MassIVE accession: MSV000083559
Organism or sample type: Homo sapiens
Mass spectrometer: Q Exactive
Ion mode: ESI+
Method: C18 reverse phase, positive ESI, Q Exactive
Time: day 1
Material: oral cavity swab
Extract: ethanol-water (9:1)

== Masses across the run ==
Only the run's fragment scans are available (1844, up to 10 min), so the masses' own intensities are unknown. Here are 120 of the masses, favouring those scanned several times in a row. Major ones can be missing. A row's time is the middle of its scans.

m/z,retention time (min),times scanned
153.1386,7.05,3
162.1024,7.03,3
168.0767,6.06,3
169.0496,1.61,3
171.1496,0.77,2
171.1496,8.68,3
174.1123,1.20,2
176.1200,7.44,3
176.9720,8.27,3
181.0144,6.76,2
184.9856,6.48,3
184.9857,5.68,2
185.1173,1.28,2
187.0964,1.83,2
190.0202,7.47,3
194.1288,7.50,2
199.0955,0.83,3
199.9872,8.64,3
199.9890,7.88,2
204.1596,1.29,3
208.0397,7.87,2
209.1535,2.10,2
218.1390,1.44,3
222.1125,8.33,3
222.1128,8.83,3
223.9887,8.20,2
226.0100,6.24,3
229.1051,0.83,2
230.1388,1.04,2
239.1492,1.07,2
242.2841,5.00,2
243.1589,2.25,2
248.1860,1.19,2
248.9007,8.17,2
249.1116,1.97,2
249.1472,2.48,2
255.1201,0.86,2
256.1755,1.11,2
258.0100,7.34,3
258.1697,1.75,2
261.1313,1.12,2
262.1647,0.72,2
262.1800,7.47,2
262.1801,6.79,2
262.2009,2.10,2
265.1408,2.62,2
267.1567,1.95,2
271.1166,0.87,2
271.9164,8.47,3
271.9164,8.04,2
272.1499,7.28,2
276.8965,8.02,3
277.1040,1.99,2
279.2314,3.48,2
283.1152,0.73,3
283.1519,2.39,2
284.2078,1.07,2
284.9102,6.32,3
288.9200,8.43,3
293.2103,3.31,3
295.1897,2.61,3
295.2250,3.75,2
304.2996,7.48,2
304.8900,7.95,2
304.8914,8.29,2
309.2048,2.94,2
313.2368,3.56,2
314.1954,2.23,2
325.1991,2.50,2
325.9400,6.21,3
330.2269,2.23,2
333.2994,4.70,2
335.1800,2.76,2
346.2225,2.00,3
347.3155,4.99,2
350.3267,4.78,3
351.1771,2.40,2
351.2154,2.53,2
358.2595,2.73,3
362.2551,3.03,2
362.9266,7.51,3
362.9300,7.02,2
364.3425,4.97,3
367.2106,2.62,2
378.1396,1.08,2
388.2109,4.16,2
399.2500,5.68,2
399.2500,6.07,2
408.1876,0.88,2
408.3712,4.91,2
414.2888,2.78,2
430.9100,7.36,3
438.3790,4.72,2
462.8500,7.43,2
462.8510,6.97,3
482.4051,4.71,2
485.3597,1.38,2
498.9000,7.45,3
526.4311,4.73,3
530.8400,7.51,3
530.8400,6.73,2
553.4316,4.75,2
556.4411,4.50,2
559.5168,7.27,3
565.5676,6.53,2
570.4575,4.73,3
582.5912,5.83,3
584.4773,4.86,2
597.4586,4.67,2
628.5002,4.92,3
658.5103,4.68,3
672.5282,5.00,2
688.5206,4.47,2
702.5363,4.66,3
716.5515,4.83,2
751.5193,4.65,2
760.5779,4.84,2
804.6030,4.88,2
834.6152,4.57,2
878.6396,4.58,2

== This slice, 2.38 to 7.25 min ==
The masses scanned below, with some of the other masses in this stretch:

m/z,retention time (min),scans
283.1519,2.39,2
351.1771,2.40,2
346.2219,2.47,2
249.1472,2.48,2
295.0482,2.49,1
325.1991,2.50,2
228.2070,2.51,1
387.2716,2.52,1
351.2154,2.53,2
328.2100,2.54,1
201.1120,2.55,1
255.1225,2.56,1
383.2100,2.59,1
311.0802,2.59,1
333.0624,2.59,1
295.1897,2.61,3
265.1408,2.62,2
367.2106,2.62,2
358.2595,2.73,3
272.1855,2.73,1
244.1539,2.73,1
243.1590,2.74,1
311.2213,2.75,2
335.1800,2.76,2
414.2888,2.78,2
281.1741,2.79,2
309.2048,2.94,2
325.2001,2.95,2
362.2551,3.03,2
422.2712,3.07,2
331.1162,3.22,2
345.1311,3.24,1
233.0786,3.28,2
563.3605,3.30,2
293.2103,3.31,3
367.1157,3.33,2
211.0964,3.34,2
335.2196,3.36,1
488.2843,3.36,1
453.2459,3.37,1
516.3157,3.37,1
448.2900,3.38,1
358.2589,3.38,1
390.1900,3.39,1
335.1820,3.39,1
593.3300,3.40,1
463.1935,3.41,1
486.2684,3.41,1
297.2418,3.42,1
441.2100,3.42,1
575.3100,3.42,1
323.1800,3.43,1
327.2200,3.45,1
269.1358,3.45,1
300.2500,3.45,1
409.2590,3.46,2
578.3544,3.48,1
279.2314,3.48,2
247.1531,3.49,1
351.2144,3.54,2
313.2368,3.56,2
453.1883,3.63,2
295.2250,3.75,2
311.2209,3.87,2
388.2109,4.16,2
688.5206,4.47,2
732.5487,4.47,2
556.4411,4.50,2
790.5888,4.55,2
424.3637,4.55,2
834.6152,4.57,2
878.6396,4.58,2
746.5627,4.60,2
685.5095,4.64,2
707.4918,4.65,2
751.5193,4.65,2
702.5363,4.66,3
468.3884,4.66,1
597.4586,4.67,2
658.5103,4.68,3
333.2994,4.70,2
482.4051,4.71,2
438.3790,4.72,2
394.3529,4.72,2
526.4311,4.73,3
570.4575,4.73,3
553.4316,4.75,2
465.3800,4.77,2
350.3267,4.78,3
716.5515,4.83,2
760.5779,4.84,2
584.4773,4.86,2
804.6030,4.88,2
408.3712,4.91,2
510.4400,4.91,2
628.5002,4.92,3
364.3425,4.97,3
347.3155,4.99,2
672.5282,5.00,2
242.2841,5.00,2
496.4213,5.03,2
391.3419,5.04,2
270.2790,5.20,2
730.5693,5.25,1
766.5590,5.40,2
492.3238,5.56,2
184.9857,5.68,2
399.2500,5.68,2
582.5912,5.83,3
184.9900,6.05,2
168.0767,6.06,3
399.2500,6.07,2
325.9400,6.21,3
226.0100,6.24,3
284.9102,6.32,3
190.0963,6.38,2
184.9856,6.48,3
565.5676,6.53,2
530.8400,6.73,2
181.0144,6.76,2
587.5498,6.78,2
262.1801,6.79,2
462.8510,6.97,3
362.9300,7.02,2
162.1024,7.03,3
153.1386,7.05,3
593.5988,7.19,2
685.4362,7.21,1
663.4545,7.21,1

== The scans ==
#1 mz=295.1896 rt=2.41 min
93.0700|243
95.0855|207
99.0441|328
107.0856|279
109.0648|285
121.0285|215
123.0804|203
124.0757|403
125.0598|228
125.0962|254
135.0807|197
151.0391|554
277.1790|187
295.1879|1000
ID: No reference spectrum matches. Formula: undetermined. Mass differences fit H2O to 277.1790. By mass alone: 135.0807 C9H11O+, 125.0962 C8H13O+, 125.0598 C7H9O2+, 123.0804 C8H11O+, 109.0648 C7H9O+, 107.0856 C8H11+, 99.0441 C5H7O2+, 95.0855 C7H11+, 93.0700 C7H9+.

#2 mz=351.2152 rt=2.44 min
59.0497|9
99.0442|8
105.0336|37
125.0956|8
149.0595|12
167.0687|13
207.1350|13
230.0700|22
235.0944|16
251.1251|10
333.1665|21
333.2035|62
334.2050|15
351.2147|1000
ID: C18H32NaO5+; most likely C18H32O5 as [M+Na]+. No structure assigned.
Annotated peaks: 351.2147 C18H32NaO5+ precursor; 333.2035 C18H30NaO4+; 251.1251 C12H20NaO4+; 235.0944 C11H16NaO4+; 207.1350 C11H20NaO2+; 167.0687 C7H12NaO3+; 149.0595 C9H9O2+; 125.0956 C8H13O+; 105.0336 C7H5O+; 99.0442 C5H7O2+; 59.0497 C3H7O+

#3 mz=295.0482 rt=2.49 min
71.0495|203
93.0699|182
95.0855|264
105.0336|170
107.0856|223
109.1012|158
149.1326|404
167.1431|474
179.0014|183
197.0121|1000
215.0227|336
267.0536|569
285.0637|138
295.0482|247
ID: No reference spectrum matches. Formula: undetermined. Mass differences fit CO to 267.0536. By mass alone: 109.1012 C8H13+, 107.0856 C8H11+, 95.0855 C7H11+, 93.0699 C7H9+, 71.0495 C4H7O+.

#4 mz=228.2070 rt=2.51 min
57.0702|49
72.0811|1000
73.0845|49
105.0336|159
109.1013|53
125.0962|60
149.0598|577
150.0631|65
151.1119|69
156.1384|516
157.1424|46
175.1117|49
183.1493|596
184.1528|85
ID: Best ion formula, uncertain: C12H26N3O+. This scan alone may not settle the call.
Annotated peaks: 183.1493 C10H19N2O+; 156.1384 C9H18NO+; 125.0962 C8H13O+; 109.1013 C8H13+; 105.0336 C7H5O+; 72.0811 C4H10N+; 57.0702 C4H9+

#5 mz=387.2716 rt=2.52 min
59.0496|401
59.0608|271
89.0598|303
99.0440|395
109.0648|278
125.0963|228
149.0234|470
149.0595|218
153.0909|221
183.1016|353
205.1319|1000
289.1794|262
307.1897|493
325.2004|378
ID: Ion formula C20H36N4NaO2+; adduct and structure open. This scan alone may not settle the call.
Annotated peaks: 205.1319 C10H18N2NaO+; 183.1016 C11H14NNa+•; 153.0909 C9H13O2+; 149.0595 C9H9O2+; 125.0963 C8H13O+; 109.0648 C7H9O+; 99.0440 C5H7O2+; 59.0608 C2H7N2+; 59.0496 C3H7O+

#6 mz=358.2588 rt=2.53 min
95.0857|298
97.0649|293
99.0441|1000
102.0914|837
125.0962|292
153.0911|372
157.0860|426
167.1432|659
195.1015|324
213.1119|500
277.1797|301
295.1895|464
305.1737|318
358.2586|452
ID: Best ion formula, uncertain: C19H36NO5+.
Annotated peaks: 358.2586 C19H36NO5+ precursor; 295.1895 C17H27O4+; 277.1797 C17H25O3+; 213.1119 C11H17O4+; 195.1015 C11H15O3+; 167.1432 C11H19O+; 157.0860 C8H13O3+; 153.0911 C9H13O2+; 125.0962 C8H13O+; 102.0914 C5H12NO+; 99.0441 C5H7O2+; 97.0649 C6H9O+; 95.0857 C7H11+

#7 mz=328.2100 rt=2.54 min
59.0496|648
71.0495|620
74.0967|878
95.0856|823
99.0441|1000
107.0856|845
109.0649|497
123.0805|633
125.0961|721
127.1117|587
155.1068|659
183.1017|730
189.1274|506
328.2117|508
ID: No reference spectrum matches. Formula: undetermined. By mass alone: 127.1117 C8H15O+, 125.0961 C8H13O+, 123.0805 C8H11O+, 109.0649 C7H9O+, 107.0856 C8H11+, 99.0441 C5H7O2+, 95.0856 C7H11+, 74.0967 C4H12N+, 71.0495 C4H7O+, 59.0496 C3H7O+.

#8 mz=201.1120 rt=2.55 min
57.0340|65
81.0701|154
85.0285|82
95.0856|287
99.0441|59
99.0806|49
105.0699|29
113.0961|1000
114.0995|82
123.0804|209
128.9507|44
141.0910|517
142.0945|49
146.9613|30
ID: C10H17O4+; most likely C10H16O4 as [M+H]+. No structure assigned.
Annotated peaks: 141.0910 C8H13O2+; 123.0804 C8H11O+; 113.0961 C7H13O+; 99.0806 C6H11O+; 99.0441 C5H7O2+; 95.0856 C7H11+; 85.0285 C4H5O2+; 81.0701 C6H9+; 57.0340 C3H5O+

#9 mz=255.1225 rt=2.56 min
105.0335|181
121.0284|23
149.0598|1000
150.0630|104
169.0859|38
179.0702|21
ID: Likely 2-[2-(2-hydroxyethoxy)ethoxy]ethyl benzoate, O=C(OCCOCCOCCO)c1ccccc1 (C13H18O5, [M+H]+).
Annotated peaks: 149.0598 C9H9O2+ (*CCOC(=O)c1ccccc1); 105.0335 C7H5O+ benzoyl
Candidates for C13H18O5 [M+H]+, with the chance of each: 2-[2-(2-hydroxyethoxy)ethoxy]ethyl benzoate, O=C(OCCOCCOCCO)c1ccccc1 0.79; none of these 0.21

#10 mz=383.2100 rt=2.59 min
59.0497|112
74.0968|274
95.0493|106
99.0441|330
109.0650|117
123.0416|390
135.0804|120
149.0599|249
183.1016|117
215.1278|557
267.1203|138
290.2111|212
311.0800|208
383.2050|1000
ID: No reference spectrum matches. Formula: undetermined. By mass alone: 109.0650 C7H9O+, 99.0441 C5H7O2+, 95.0493 C6H7O+, 74.0968 C4H12N+, 59.0497 C3H7O+.

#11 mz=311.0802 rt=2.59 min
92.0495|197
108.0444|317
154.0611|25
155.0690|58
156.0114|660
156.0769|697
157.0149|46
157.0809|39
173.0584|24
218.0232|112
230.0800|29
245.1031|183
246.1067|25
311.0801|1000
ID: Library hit: Sulfadimethoxine; C12H14N4O4S; [M+H]+; O(C)c1nc(NS(=O)(=O)c2ccc(N)cc2)cc(OC)n1. The spectrum does not separate it from Sulfadoxine (COc1ncnc(NS(=O)(=O)c2ccc(N)cc2)c1OC).
Annotated peaks: 311.0801 C12H15N4O4S+ precursor; 245.1031 C12H13N4O2+; 218.0232 C6H8N3O4S+; 156.0769 C6H10N3O2+; 156.0114 C6H6NO2S+; 154.0611 C6H8N3O2+; 108.0444 C6H6NO+; 92.0495 C6H6N+

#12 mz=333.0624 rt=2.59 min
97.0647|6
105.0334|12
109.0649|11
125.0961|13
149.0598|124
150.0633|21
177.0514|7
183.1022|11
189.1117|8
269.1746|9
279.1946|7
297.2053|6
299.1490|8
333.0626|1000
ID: Comes out with scan 11, and the two masses fit one molecule, C12H14N4O4S, as [M+H]+ there and [M+Na]+ here. Tentatively Sulfadimethoxine, COc1cc(NS(=O)(=O)c2ccc(N)cc2)nc(OC)n1 (C12H14N4O4S, [M+Na]+). Another ion of the same compound would help confirm this.
Annotated peaks: 333.0626 C12H14N4NaO4S+ precursor; 177.0514 C8H10NaO3+; 149.0598 C9H9O2+; 125.0961 C8H13O+; 109.0649 C7H9O+; 105.0334 C7H5O+; 97.0647 C6H9O+

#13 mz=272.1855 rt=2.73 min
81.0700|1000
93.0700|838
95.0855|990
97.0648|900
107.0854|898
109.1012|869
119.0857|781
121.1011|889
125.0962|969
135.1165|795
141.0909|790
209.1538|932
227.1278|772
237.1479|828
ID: Ion formula C14H26NO4+; adduct and structure open.
Annotated peaks: 237.1479 C14H21O3+; 227.1278 C12H19O4+; 209.1538 C13H21O2+; 141.0909 C8H13O2+; 135.1165 C10H15+; 125.0962 C8H13O+; 121.1011 C9H13+; 119.0857 C9H11+; 109.1012 C8H13+; 107.0854 C8H11+; 97.0648 C6H9O+; 95.0855 C7H11+; 93.0700 C7H9+; 81.0700 C6H9+

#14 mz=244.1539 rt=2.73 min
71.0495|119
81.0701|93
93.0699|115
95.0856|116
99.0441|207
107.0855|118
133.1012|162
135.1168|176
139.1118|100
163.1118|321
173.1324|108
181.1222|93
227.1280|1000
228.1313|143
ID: Ion formula C12H22NO4+; adduct and structure open.
Annotated peaks: 227.1280 C12H19O4+; 181.1222 C11H17O2+; 163.1118 C11H15O+; 139.1118 C9H15O+; 135.1168 C10H15+; 133.1012 C10H13+; 107.0855 C8H11+; 99.0441 C5H7O2+; 95.0856 C7H11+; 93.0699 C7H9+; 81.0701 C6H9+; 71.0495 C4H7O+

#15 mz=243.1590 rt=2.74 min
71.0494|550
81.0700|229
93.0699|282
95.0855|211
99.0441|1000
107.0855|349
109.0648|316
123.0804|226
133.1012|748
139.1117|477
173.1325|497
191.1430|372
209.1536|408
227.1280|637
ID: C13H23O4+; most likely C13H22O4 as [M+H]+. No structure assigned.
Annotated peaks: 227.1280 C12H19O4+; 139.1117 C9H15O+; 133.1012 C10H13+; 123.0804 C8H11O+; 109.0648 C7H9O+; 107.0855 C8H11+; 99.0441 C5H7O2+; 95.0855 C7H11+; 93.0699 C7H9+; 81.0700 C6H9+; 71.0494 C4H7O+

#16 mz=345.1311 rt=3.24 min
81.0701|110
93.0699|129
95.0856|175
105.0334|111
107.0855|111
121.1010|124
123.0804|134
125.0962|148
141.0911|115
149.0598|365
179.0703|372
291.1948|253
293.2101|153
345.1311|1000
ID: Ion formula C17H22NaO6+; adduct and structure open. Another ion of the same compound would help confirm this.
Annotated peaks: 345.1311 C17H22NaO6+ precursor; 179.0703 C10H11O3+; 149.0598 C9H9O2+; 141.0911 C8H13O2+; 125.0962 C8H13O+; 123.0804 C8H11O+; 121.1010 C9H13+; 107.0855 C8H11+; 105.0334 C7H5O+; 95.0856 C7H11+; 93.0699 C7H9+; 81.0701 C6H9+

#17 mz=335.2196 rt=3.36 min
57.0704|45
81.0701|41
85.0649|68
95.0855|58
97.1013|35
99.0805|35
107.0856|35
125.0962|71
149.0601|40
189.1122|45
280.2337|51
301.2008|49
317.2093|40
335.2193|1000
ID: Best ion formula, uncertain: C18H32NaO4+.
Annotated peaks: 335.2193 C18H32NaO4+ precursor; 317.2093 C18H30NaO3+; 189.1122 C9H17O4+; 149.0601 C9H9O2+; 125.0962 C8H13O+; 107.0856 C8H11+; 99.0805 C6H11O+; 97.1013 C7H13+; 95.0855 C7H11+; 85.0649 C5H9O+; 81.0701 C6H9+; 57.0704 C4H9+

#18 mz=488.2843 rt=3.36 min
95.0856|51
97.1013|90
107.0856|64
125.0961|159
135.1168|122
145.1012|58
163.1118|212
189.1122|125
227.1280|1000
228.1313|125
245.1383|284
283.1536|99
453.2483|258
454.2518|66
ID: Best ion formula, uncertain: C24H42NO9+. Another ion of the same compound would help confirm this.
Annotated peaks: 453.2483 C24H37O8+; 283.1536 C15H23O5+; 245.1383 C12H21O5+; 227.1280 C12H19O4+; 189.1122 C9H17O4+; 163.1118 C11H15O+; 145.1012 C11H13+; 135.1168 C10H15+; 125.0961 C8H13O+; 107.0856 C8H11+; 97.1013 C7H13+; 95.0856 C7H11+

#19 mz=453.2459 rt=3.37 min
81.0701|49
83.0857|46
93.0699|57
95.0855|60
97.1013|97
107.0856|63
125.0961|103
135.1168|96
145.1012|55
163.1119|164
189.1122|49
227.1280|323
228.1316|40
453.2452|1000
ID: Possibly a dimer of the ion at 227.1280. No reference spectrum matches. Ranked ion formulas (unconfirmed): C22H38NaO8+, score 0.22; C24H37O8+, score 0.14. By mass alone: 163.1119 C11H15O+, 145.1012 C11H13+, 135.1168 C10H15+, 125.0961 C8H13O+, 107.0856 C8H11+, 97.1013 C7H13+, 95.0855 C7H11+, 93.0699 C7H9+, 83.0857 C6H11+, 81.0701 C6H9+.

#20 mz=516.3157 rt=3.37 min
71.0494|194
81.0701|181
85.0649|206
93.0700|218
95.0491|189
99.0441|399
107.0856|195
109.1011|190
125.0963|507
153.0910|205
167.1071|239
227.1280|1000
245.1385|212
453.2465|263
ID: Best ion formula, uncertain: C26H46NO9+.
Annotated peaks: 453.2465 C24H37O8+; 245.1385 C12H21O5+; 227.1280 C12H19O4+; 167.1071 C10H15O2+; 153.0910 C9H13O2+; 125.0963 C8H13O+; 109.1011 C8H13+; 107.0856 C8H11+; 99.0441 C5H7O2+; 95.0491 C6H7O+; 93.0700 C7H9+; 85.0649 C5H9O+; 81.0701 C6H9+; 71.0494 C4H7O+
Candidates for C26H42O9 [M+NH4]+, with the chance of each: Pseudomonic acid D, CC(=CC(=O)OCCCCC=CCCC(=O)O)CC1OCC(CC2OC2C(C)C(C)O)C(O)C1O 0.43; none of these 0.57

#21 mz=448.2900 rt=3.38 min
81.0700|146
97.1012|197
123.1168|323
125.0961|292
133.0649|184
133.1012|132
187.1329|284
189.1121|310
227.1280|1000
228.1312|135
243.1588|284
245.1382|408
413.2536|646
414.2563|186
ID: Best ion formula, uncertain: C22H42NO8+.
Annotated peaks: 413.2536 C22H37O7+; 245.1382 C12H21O5+; 243.1588 C13H23O4+; 227.1280 C12H19O4+; 189.1121 C9H17O4+; 187.1329 C10H19O3+; 133.1012 C10H13+; 133.0649 C9H9O+; 125.0961 C8H13O+; 123.1168 C9H15+; 97.1012 C7H13+; 81.0700 C6H9+

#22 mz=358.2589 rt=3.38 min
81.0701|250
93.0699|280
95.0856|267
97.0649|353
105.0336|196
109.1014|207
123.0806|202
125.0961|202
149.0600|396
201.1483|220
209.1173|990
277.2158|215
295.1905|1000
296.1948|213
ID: C19H36NO5+; most likely C19H32O5 as [M+NH4]+. No structure assigned.
Annotated peaks: 295.1905 C17H27O4+; 277.2158 C18H29O2+; 201.1483 C11H21O3+; 149.0600 C9H9O2+; 125.0961 C8H13O+; 123.0806 C8H11O+; 109.1014 C8H13+; 105.0336 C7H5O+; 97.0649 C6H9O+; 95.0856 C7H11+; 93.0699 C7H9+; 81.0701 C6H9+

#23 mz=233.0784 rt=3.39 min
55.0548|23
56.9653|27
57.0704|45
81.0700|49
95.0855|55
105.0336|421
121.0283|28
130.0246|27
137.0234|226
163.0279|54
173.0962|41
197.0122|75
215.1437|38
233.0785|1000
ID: Best ion formula, uncertain: C11H14NaO4+.
Annotated peaks: 233.0785 C11H14NaO4+ precursor; 137.0234 C7H5O3+; 121.0283 C7H5O2+; 105.0336 C7H5O+; 95.0855 C7H11+; 81.0700 C6H9+; 57.0704 C4H9+; 55.0548 C4H7+

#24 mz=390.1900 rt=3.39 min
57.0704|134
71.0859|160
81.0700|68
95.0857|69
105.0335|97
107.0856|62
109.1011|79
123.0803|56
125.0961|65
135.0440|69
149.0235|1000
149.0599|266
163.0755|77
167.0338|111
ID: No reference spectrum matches. Ranked ion formulas (unconfirmed): C21H28NO6+, score 0.50. Top candidate: [M+NH4]+ of C21H24O6. If C21H28NO6+: fragments: 167.0338 C8H7O4+, 163.0755 C10H11O2+, 149.0599 C9H9O2+, 149.0235 C8H5O3+, 135.0440 C8H7O2+, 125.0961 C8H13O+, 123.0803 C8H11O+, 109.1011 C8H13+, 107.0856 C8H11+, 105.0335 C7H5O+, 95.0857 C7H11+, 81.0700 C6H9+, 71.0859 C5H11+, 57.0704 C4H9+.

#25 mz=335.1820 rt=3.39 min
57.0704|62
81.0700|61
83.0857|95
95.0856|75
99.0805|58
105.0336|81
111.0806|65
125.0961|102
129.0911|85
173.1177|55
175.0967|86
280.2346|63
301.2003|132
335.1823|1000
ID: C17H28NaO5+; most likely C17H28O5 as [M+Na]+. No structure assigned. This scan alone may not settle the call.
Annotated peaks: 335.1823 C17H28NaO5+ precursor; 175.0967 C8H15O4+; 173.1177 C9H17O3+; 129.0911 C7H13O2+; 125.0961 C8H13O+; 111.0806 C7H11O+; 105.0336 C7H5O+; 99.0805 C6H11O+; 95.0856 C7H11+; 83.0857 C6H11+; 81.0700 C6H9+; 57.0704 C4H9+

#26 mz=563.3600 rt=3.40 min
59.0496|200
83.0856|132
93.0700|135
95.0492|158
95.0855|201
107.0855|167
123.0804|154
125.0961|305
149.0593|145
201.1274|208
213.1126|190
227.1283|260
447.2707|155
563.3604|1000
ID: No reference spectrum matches. Ranked ion formulas (unconfirmed): C32H51O8+, score 0.19. By mass alone: 125.0961 C8H13O+, 107.0855 C8H11+, 95.0855 C7H11+, 95.0492 C6H7O+, 93.0700 C7H9+, 83.0856 C6H11+, 59.0496 C3H7O+.

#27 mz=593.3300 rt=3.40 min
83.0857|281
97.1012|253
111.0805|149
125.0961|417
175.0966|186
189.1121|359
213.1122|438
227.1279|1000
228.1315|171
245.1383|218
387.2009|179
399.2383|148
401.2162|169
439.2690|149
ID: C30H50NaO10+; most likely C30H50O10 as [M+Na]+. No structure assigned. Another ion of the same compound would help confirm this.
Annotated peaks: 399.2383 C21H35O7+; 245.1383 C12H21O5+; 227.1279 C12H19O4+; 213.1122 C11H17O4+; 189.1121 C9H17O4+; 175.0966 C8H15O4+; 125.0961 C8H13O+; 111.0805 C7H11O+; 97.1012 C7H13+; 83.0857 C6H11+

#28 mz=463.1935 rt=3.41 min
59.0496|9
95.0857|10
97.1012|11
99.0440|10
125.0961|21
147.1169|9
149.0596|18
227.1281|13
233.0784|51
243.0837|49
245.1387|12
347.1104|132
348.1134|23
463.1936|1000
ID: C22H32NaO9+; most likely C22H32O9 as [M+Na]+. No structure assigned. This scan alone may not settle the call.
Annotated peaks: 463.1936 C22H32NaO9+ precursor; 347.1104 C16H20NaO7+; 245.1387 C12H21O5+; 243.0837 C9H16NaO6+; 233.0784 C11H14NaO4+; 227.1281 C12H19O4+; 149.0596 C9H9O2+; 147.1169 C11H15+; 125.0961 C8H13O+; 99.0440 C5H7O2+; 97.1012 C7H13+; 95.0857 C7H11+; 59.0496 C3H7O+

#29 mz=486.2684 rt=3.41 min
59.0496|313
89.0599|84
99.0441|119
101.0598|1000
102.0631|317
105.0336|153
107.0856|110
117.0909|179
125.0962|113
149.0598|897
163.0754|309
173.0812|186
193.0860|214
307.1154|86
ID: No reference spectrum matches. Formula: undetermined. By mass alone: 125.0962 C8H13O+, 107.0856 C8H11+, 101.0598 C5H9O2+, 99.0441 C5H7O2+, 89.0599 C4H9O2+, 59.0496 C3H7O+.

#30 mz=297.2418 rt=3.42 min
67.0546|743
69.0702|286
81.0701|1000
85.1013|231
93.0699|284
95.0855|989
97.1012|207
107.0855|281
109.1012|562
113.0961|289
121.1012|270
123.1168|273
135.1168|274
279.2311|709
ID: Ion formula C18H33O3+; adduct and structure open. This scan alone may not settle the call.
Annotated peaks: 279.2311 C18H31O2+; 135.1168 C10H15+; 123.1168 C9H15+; 121.1012 C9H13+; 113.0961 C7H13O+; 109.1012 C8H13+; 107.0855 C8H11+; 97.1012 C7H13+; 95.0855 C7H11+; 93.0699 C7H9+; 85.1013 C6H13+; 81.0701 C6H9+; 69.0702 C5H9+; 67.0546 C5H7+

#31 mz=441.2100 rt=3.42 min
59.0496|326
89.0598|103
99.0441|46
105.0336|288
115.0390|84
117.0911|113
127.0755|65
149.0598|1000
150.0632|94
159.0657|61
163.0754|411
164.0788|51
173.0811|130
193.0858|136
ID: Elutes with scan 28, and the two masses fit one molecule, C22H32O9, as [M+Na]+ there and [M+H]+ here. That would make the ion C22H33O9+.
Annotated peaks: 193.0858 C11H13O3+; 173.0811 C8H13O4+; 163.0754 C10H11O2+; 159.0657 C7H11O4+; 149.0598 C9H9O2+; 127.0755 C7H11O2+; 117.0911 C6H13O2+; 115.0390 C5H7O3+; 105.0336 C7H5O+; 99.0441 C5H7O2+; 89.0598 C4H9O2+; 59.0496 C3H7O+

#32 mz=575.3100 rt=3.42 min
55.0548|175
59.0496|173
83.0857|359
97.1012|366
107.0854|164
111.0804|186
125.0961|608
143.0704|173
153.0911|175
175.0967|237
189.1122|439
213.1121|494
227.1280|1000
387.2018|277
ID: Best ion formula, uncertain: C28H47O12+.
Annotated peaks: 387.2018 C19H31O8+; 227.1280 C12H19O4+; 213.1121 C11H17O4+; 189.1122 C9H17O4+; 175.0967 C8H15O4+; 153.0911 C9H13O2+; 143.0704 C7H11O3+; 125.0961 C8H13O+; 111.0804 C7H11O+; 107.0854 C8H11+; 97.1012 C7H13+; 83.0857 C6H11+; 59.0496 C3H7O+; 55.0548 C4H7+

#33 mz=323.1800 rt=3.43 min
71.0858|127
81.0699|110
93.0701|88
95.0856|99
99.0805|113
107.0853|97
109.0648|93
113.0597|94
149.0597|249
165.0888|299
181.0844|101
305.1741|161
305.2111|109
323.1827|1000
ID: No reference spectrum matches. Formula: undetermined. By mass alone: 113.0597 C6H9O2+, 109.0648 C7H9O+, 107.0853 C8H11+, 99.0805 C6H11O+, 95.0856 C7H11+, 93.0701 C7H9+, 81.0699 C6H9+, 71.0858 C5H11+.

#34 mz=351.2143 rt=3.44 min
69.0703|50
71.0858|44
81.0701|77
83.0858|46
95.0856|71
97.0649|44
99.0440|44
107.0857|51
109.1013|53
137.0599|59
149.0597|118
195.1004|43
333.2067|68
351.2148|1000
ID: Best ion formula, uncertain: C18H32NaO5+.
Annotated peaks: 351.2148 C18H32NaO5+ precursor; 149.0597 C9H9O2+; 137.0599 C8H9O2+; 109.1013 C8H13+; 107.0857 C8H11+; 99.0440 C5H7O2+; 97.0649 C6H9O+; 95.0856 C7H11+; 83.0858 C6H11+; 81.0701 C6H9+; 71.0858 C5H11+; 69.0703 C5H9+

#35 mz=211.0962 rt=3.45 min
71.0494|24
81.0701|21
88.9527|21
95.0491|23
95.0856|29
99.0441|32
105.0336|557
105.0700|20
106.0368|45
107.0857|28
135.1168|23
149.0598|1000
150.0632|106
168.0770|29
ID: [M+H]+ of C11H14O4; a weak lead is 2-(2-Hydroxyethoxy)ethyl benzoate, O=C(OCCOCCO)c1ccccc1 or something close to it. Likely class: Benzene and substituted derivatives.
Annotated peaks: 149.0598 C9H9O2+; 105.0336 C7H5O+
Candidates for C11H14O4 [M+H]+, with the chance of each: 2-(2-Hydroxyethoxy)ethyl benzoate, O=C(OCCOCCO)c1ccccc1 0.43; none of these 0.57

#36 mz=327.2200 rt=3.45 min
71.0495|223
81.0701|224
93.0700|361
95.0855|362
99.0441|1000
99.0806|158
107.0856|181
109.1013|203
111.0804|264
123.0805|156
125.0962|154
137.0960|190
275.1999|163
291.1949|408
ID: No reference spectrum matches. Formula: undetermined. By mass alone: 125.0962 C8H13O+, 123.0805 C8H11O+, 109.1013 C8H13+, 107.0856 C8H11+, 99.0806 C6H11O+, 99.0441 C5H7O2+, 95.0855 C7H11+, 93.0700 C7H9+, 81.0701 C6H9+, 71.0495 C4H7O+.

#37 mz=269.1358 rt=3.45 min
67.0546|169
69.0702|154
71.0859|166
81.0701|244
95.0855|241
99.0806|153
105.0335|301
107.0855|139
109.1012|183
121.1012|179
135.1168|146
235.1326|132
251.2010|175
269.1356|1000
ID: Best ion formula, uncertain: C12H22NaO5+. The call may need more than this one scan.
Annotated peaks: 269.1356 C12H22NaO5+ precursor; 135.1168 C10H15+; 121.1012 C9H13+; 109.1012 C8H13+; 107.0855 C8H11+; 105.0335 C7H5O+; 99.0806 C6H11O+; 95.0855 C7H11+; 81.0701 C6H9+; 71.0859 C5H11+; 69.0702 C5H9+; 67.0546 C5H7+

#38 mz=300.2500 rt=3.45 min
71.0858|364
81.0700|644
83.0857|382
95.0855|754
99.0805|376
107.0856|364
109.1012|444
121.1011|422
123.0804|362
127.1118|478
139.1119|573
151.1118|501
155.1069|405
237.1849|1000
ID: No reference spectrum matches. Formula: undetermined. By mass alone: 99.0805 C6H11O+, 95.0855 C7H11+, 83.0857 C6H11+, 81.0700 C6H9+, 71.0858 C5H11+.

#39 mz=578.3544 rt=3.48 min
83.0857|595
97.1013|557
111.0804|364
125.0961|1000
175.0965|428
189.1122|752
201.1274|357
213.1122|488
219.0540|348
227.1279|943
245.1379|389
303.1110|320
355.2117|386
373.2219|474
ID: Ion formula C28H52NO11+; adduct and structure open.
Annotated peaks: 373.2219 C19H33O7+; 355.2117 C19H31O6+; 303.1110 C16H17NO5+•; 245.1379 C12H21O5+; 227.1279 C12H19O4+; 213.1122 C11H17O4+; 201.1274 C14H17O+; 189.1122 C9H17O4+; 175.0965 C8H15O4+; 125.0961 C8H13O+; 111.0804 C7H11O+; 97.1013 C7H13+; 83.0857 C6H11+

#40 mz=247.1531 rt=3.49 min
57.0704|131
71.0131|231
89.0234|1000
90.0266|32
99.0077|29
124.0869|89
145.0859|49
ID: Tentatively dibutyl (s)-malate, CCCCOC(=O)CC(O)C(=O)OCCCC (C12H22O5, [M+H]+). Likely class: Hydroxy acids and derivatives.
Annotated peaks: 145.0859 C7H13O3+; 89.0234 C3H5O3+; 71.0131 C3H3O2+; 57.0704 C4H9+
Candidates for C12H22O5 [M+H]+, with the chance of each: dibutyl (s)-malate, CCCCOC(=O)CC(O)C(=O)OCCCC 0.67; none of these 0.33

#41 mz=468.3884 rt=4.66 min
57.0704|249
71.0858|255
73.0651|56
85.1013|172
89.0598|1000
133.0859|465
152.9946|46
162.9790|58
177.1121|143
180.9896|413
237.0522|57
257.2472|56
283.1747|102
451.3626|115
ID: C24H54NO7+; most likely C24H50O7 as [M+NH4]+. No structure assigned. Likely class: Organooxygen compounds.
Annotated peaks: 451.3626 C24H51O7+; 283.1747 C12H27O7+; 257.2472 C16H33O2+; 85.1013 C6H13+; 73.0651 C4H9O+; 71.0858 C5H11+; 57.0704 C4H9+
Candidates for C24H50O7 [M+NH4]+, with the chance of each: Hexaethylene glycol monododecyl ether, CCCCCCCCCCCCOCCOCCOCCOCCOCCOCCO 0.44; none of these 0.56

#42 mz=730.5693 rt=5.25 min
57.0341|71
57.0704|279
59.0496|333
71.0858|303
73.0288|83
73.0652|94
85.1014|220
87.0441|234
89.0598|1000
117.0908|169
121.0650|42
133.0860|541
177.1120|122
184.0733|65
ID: C37H80NO12+; most likely C37H76O12 as [M+NH4]+. No structure assigned.
Annotated peaks: 177.1120 C8H17O4+; 133.0860 C6H13O3+; 121.0650 C8H9O+; 117.0908 C6H13O2+; 89.0598 C4H9O2+; 87.0441 C4H7O2+; 85.1014 C6H13+; 73.0652 C4H9O+; 73.0288 C3H5O2+; 71.0858 C5H11+; 59.0496 C3H7O+; 57.0704 C4H9+; 57.0341 C3H5O+

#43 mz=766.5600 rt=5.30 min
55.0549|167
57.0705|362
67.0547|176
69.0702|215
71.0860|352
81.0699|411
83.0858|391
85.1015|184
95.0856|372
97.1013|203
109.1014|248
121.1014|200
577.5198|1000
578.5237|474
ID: Fragments are those of a phosphatidylglycerol (or its isomer BMP). Mass fits PG 34:1, C40H77O10P, as [M+NH4]+.
Annotated peaks: 577.5198 C37H69O4+; 121.1014 C9H13+; 109.1014 C8H13+; 97.1013 C7H13+; 95.0856 C7H11+; 85.1015 C6H13+; 83.0858 C6H11+; 81.0699 C6H9+; 71.0860 C5H11+; 69.0702 C5H9+; 67.0547 C5H7+; 57.0705 C4H9+; 55.0549 C4H7+

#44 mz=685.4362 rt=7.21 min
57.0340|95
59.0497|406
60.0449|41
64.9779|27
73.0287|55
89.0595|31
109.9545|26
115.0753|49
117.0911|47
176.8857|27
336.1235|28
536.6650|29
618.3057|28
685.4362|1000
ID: Likely Tris(2,4-di-tert-butylphenyl)phosphate, CC(C)(C)c1ccc(OP(=O)(Oc2ccc(C(C)(C)C)cc2C(C)(C)C)Oc2ccc(C(C)(C)C)cc2C(C)(C)C)c(C(C)(C)C)c1 (C42H63O4P, [M+Na]+). Likely class: Organic phosphoric acids and derivatives. Another ion of the same compound would help confirm this.
Annotated peaks: 685.4362 C42H63NaO4P+ precursor; 59.0497 C3H7O+; 57.0340 C3H5O+

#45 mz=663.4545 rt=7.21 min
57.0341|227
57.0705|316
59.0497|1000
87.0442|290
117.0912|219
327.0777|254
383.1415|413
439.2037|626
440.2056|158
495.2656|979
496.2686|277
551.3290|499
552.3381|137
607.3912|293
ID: Elutes with scan 44, and together they fit one molecule, C42H63O4P, as [M+Na]+ there and [M+H]+ here. So this ion is probably C42H64O4P+.
Annotated peaks: 607.3912 C38H56O4P+; 552.3381 C34H49O4P+•; 551.3290 C34H48O4P+; 495.2656 C30H40O4P+; 439.2037 C26H32O4P+; 383.1415 C22H24O4P+; 327.0777 C18H16O4P+; 59.0497 C3H7O+; 57.0705 C4H9+; 57.0341 C3H5O+

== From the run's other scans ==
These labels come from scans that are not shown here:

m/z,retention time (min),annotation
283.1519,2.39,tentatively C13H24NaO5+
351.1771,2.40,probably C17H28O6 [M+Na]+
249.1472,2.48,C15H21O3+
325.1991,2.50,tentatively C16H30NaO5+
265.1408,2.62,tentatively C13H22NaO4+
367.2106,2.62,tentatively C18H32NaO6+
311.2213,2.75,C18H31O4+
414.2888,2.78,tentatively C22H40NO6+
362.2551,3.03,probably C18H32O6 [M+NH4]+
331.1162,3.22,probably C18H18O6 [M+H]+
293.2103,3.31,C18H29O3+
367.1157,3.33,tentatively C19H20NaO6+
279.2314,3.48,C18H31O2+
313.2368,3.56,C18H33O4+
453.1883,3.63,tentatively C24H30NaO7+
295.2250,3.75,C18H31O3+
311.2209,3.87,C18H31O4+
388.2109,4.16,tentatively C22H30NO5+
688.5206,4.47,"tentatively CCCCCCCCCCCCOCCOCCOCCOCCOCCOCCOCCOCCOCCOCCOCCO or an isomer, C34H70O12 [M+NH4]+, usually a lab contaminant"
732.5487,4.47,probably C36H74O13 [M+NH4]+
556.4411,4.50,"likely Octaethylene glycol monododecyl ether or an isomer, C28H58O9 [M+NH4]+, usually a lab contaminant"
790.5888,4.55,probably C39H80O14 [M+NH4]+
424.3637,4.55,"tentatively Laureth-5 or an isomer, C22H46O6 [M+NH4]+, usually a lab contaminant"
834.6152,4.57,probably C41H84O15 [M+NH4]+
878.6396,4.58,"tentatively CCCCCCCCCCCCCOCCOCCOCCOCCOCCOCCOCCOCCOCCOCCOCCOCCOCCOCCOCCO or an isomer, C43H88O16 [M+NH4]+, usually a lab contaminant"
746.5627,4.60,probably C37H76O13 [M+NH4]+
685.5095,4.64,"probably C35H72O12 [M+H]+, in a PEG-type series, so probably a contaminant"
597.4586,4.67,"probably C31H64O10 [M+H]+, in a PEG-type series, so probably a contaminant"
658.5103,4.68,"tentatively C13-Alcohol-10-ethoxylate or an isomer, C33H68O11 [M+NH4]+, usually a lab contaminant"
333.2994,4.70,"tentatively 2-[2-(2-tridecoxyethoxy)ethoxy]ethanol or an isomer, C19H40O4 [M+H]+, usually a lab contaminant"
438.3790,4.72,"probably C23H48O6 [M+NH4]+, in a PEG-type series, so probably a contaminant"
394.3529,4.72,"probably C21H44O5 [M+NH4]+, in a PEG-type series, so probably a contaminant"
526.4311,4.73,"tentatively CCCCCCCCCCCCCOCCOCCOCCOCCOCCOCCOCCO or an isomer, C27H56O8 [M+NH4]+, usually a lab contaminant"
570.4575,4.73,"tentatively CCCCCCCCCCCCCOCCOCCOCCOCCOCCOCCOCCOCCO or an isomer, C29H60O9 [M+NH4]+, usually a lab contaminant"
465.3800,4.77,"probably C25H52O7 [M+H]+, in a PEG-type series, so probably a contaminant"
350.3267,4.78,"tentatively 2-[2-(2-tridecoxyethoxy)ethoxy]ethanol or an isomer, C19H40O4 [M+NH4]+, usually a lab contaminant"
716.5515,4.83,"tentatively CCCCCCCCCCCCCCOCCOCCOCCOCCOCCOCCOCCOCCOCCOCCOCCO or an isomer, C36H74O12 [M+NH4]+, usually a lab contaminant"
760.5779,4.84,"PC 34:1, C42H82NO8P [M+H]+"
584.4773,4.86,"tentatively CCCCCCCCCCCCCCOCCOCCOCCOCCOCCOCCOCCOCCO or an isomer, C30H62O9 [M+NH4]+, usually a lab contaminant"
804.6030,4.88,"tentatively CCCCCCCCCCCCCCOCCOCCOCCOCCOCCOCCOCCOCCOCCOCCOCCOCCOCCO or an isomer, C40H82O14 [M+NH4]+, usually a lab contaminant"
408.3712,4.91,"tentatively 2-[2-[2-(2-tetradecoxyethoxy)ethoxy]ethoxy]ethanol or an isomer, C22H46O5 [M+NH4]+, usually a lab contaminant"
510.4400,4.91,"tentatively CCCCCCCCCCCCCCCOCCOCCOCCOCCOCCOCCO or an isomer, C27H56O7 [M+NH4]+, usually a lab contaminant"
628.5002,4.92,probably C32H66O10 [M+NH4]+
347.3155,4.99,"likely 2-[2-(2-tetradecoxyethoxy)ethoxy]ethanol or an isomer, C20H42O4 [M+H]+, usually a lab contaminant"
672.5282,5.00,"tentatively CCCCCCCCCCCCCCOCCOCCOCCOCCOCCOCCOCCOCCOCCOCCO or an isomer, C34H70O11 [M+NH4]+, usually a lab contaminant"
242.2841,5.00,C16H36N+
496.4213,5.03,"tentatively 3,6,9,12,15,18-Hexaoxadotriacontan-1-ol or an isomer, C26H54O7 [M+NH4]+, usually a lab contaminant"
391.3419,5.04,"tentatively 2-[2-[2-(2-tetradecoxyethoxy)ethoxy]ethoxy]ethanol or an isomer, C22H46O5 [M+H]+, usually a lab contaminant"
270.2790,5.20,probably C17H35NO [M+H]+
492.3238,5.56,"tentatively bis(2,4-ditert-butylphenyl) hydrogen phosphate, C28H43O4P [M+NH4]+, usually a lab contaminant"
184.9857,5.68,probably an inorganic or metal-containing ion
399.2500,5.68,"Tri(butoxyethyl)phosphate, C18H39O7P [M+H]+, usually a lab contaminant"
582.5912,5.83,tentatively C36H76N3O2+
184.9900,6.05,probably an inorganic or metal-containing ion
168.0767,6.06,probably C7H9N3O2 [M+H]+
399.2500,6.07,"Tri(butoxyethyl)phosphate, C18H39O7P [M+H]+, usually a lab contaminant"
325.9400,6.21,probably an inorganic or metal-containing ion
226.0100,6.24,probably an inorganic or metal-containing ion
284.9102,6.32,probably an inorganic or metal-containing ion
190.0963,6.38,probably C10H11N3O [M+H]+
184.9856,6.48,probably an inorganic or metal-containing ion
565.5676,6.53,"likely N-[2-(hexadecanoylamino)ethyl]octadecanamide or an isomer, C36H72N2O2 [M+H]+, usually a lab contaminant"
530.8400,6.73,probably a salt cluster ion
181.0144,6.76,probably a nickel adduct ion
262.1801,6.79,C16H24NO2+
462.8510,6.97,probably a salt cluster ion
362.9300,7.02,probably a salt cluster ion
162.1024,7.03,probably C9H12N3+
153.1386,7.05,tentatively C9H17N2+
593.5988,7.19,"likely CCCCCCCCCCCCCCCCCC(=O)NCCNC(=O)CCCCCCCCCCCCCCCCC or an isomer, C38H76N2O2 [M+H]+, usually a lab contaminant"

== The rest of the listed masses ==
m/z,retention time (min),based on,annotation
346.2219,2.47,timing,probably [M+NH4]+ of the molecule that gives 351.1771 (C17H28O6)
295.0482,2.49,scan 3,unknown
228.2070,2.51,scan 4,tentatively C12H26N3O+
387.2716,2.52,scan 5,probably C20H36N4NaO2+
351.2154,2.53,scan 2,probably C18H32O5 [M+Na]+
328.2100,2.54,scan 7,unknown
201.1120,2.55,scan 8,probably C10H16O4 [M+H]+
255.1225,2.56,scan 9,"likely 2-[2-(2-hydroxyethoxy)ethoxy]ethyl benzoate, C13H18O5 [M+H]+, usually a lab contaminant"
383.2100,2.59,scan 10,unknown
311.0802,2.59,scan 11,"putatively Sulfadimethoxine or an isomer, C12H14N4O4S [M+H]+, often an added standard"
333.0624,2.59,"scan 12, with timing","probably [M+Na]+ of the molecule that gives 311.0802 (putatively Sulfadimethoxine or an isomer), often an added standard"
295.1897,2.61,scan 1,unknown
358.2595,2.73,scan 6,tentatively C19H36NO5+
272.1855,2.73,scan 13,C14H26NO4+
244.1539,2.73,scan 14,C12H22NO4+
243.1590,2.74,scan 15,probably C13H22O4 [M+H]+
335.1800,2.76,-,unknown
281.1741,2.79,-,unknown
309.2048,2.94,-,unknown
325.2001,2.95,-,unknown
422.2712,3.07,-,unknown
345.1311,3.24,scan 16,probably C17H22NaO6+
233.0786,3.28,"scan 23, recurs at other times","tentatively C11H14NaO4+ (perhaps background, or a peak's tail)"
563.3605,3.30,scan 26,unknown
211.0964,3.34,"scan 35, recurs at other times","tentatively 2-(2-Hydroxyethoxy)ethyl benzoate or an isomer, C11H14O4 [M+H]+, usually a lab contaminant (perhaps background, or a peak's tail)"
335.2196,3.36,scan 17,tentatively C18H32NaO4+
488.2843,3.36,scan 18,tentatively C24H42NO9+
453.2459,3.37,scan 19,unknown
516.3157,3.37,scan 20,tentatively C26H46NO9+
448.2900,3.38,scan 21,tentatively C22H42NO8+
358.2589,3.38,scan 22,probably C19H32O5 [M+NH4]+
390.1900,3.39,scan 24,unknown
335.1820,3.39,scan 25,probably C17H28O5 [M+Na]+
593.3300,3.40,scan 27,probably C30H50O10 [M+Na]+
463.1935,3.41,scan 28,probably C22H32O9 [M+Na]+
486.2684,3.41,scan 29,unknown
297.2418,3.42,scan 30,probably C18H33O3+
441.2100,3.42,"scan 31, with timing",probably [M+H]+ of the molecule that gives 463.1935 (C22H32O9)
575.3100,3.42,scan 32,tentatively C28H47O12+
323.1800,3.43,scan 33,unknown
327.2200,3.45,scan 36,unknown
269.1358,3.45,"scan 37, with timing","probably [M+Na]+ of the molecule that gives 247.1531 (tentatively dibutyl (s)-malate), usually a lab contaminant"
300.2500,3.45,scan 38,unknown
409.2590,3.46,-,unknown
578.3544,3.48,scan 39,C28H52NO11+
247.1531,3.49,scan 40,"tentatively dibutyl (s)-malate, C12H22O5 [M+H]+, usually a lab contaminant"
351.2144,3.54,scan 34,tentatively C18H32NaO5+
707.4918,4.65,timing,"probably [M+Na]+ of the molecule that gives 685.5095 (C35H72O12), in a PEG-type series, so probably a contaminant"
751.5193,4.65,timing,probably [M+Na]+ of the molecule that gives 746.5627 (C37H76O13)
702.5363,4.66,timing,"probably [M+NH4]+ of the molecule that gives 685.5095 (C35H72O12), in a PEG-type series, so probably a contaminant"
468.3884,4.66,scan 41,"probably C24H50O7 [M+NH4]+, in a PEG-type series, so probably a contaminant"
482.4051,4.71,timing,"probably [M+NH4]+ of the molecule that gives 465.3800 (C25H52O7), in a PEG-type series, so probably a contaminant"
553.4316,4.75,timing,"probably [M+H]+ of the molecule that gives 570.4575 (tentatively CCCCCCCCCCCCCOCCOCCOCCOCCOCCOCCOCCOCCO or an isomer), usually a lab contaminant"
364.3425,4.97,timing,"probably [M+NH4]+ of the molecule that gives 347.3155 (likely 2-[2-(2-tetradecoxyethoxy)ethoxy]ethanol or an isomer), usually a lab contaminant"
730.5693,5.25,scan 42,probably C37H76O12 [M+NH4]+
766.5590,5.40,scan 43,"PG 34:1 or its isomer BMP, C40H77O10P [M+NH4]+"
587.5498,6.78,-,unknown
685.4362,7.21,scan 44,"likely Tris(2,4-di-tert-butylphenyl)phosphate, C42H63O4P [M+Na]+, usually a lab contaminant"
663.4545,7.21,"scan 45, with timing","probably [M+H]+ of the molecule that gives 685.4362 (likely Tris(2,4-di-tert-butylphenyl)phosphate), usually a lab contaminant"

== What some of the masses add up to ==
- At 2.40 min, 2 masses probably come from one molecule, C17H28O6: 351.1771 [M+Na]+ and 346.2219 [M+NH4]+.
- At 2.59 min, 2 masses probably come from one molecule, putatively Sulfadimethoxine or an isomer (C12H14N4O4S), often an added standard: 311.0802 [M+H]+ and 333.0624 [M+Na]+.
- At 3.41 min, 2 masses probably come from one molecule, C22H32O9: 463.1935 [M+Na]+ and 441.2100 [M+H]+.
- At 3.49 min, 2 masses probably come from one molecule, tentatively dibutyl (s)-malate (C12H22O5), usually a lab contaminant: 247.1531 [M+H]+ and 269.1358 [M+Na]+.
- At 4.60 min, 2 masses probably come from one molecule, C37H76O13: 746.5627 [M+NH4]+ and 751.5193 [M+Na]+.
- At 4.64 min, 3 masses probably come from one molecule, C35H72O12, in a PEG-type series, so probably a contaminant: 685.5095 [M+H]+, 707.4918 [M+Na]+ and 702.5363 [M+NH4]+.
- At 4.73 min, 2 masses probably come from one molecule, tentatively CCCCCCCCCCCCCOCCOCCOCCOCCOCCOCCOCCOCCO or an isomer (C29H60O9), usually a lab contaminant: 570.4575 [M+NH4]+ and 553.4316 [M+H]+.
- At 4.77 min, 2 masses probably come from one molecule, C25H52O7, in a PEG-type series, so probably a contaminant: 465.3800 [M+H]+ and 482.4051 [M+NH4]+.
- At 4.99 min, 2 masses probably come from one molecule, likely 2-[2-(2-tetradecoxyethoxy)ethoxy]ethanol or an isomer (C20H42O4), usually a lab contaminant: 347.3155 [M+H]+ and 364.3425 [M+NH4]+.
- At 7.21 min, 2 masses probably come from one molecule, likely Tris(2,4-di-tert-butylphenyl)phosphate (C42H63O4P), usually a lab contaminant: 685.4362 [M+Na]+ and 663.4545 [M+H]+.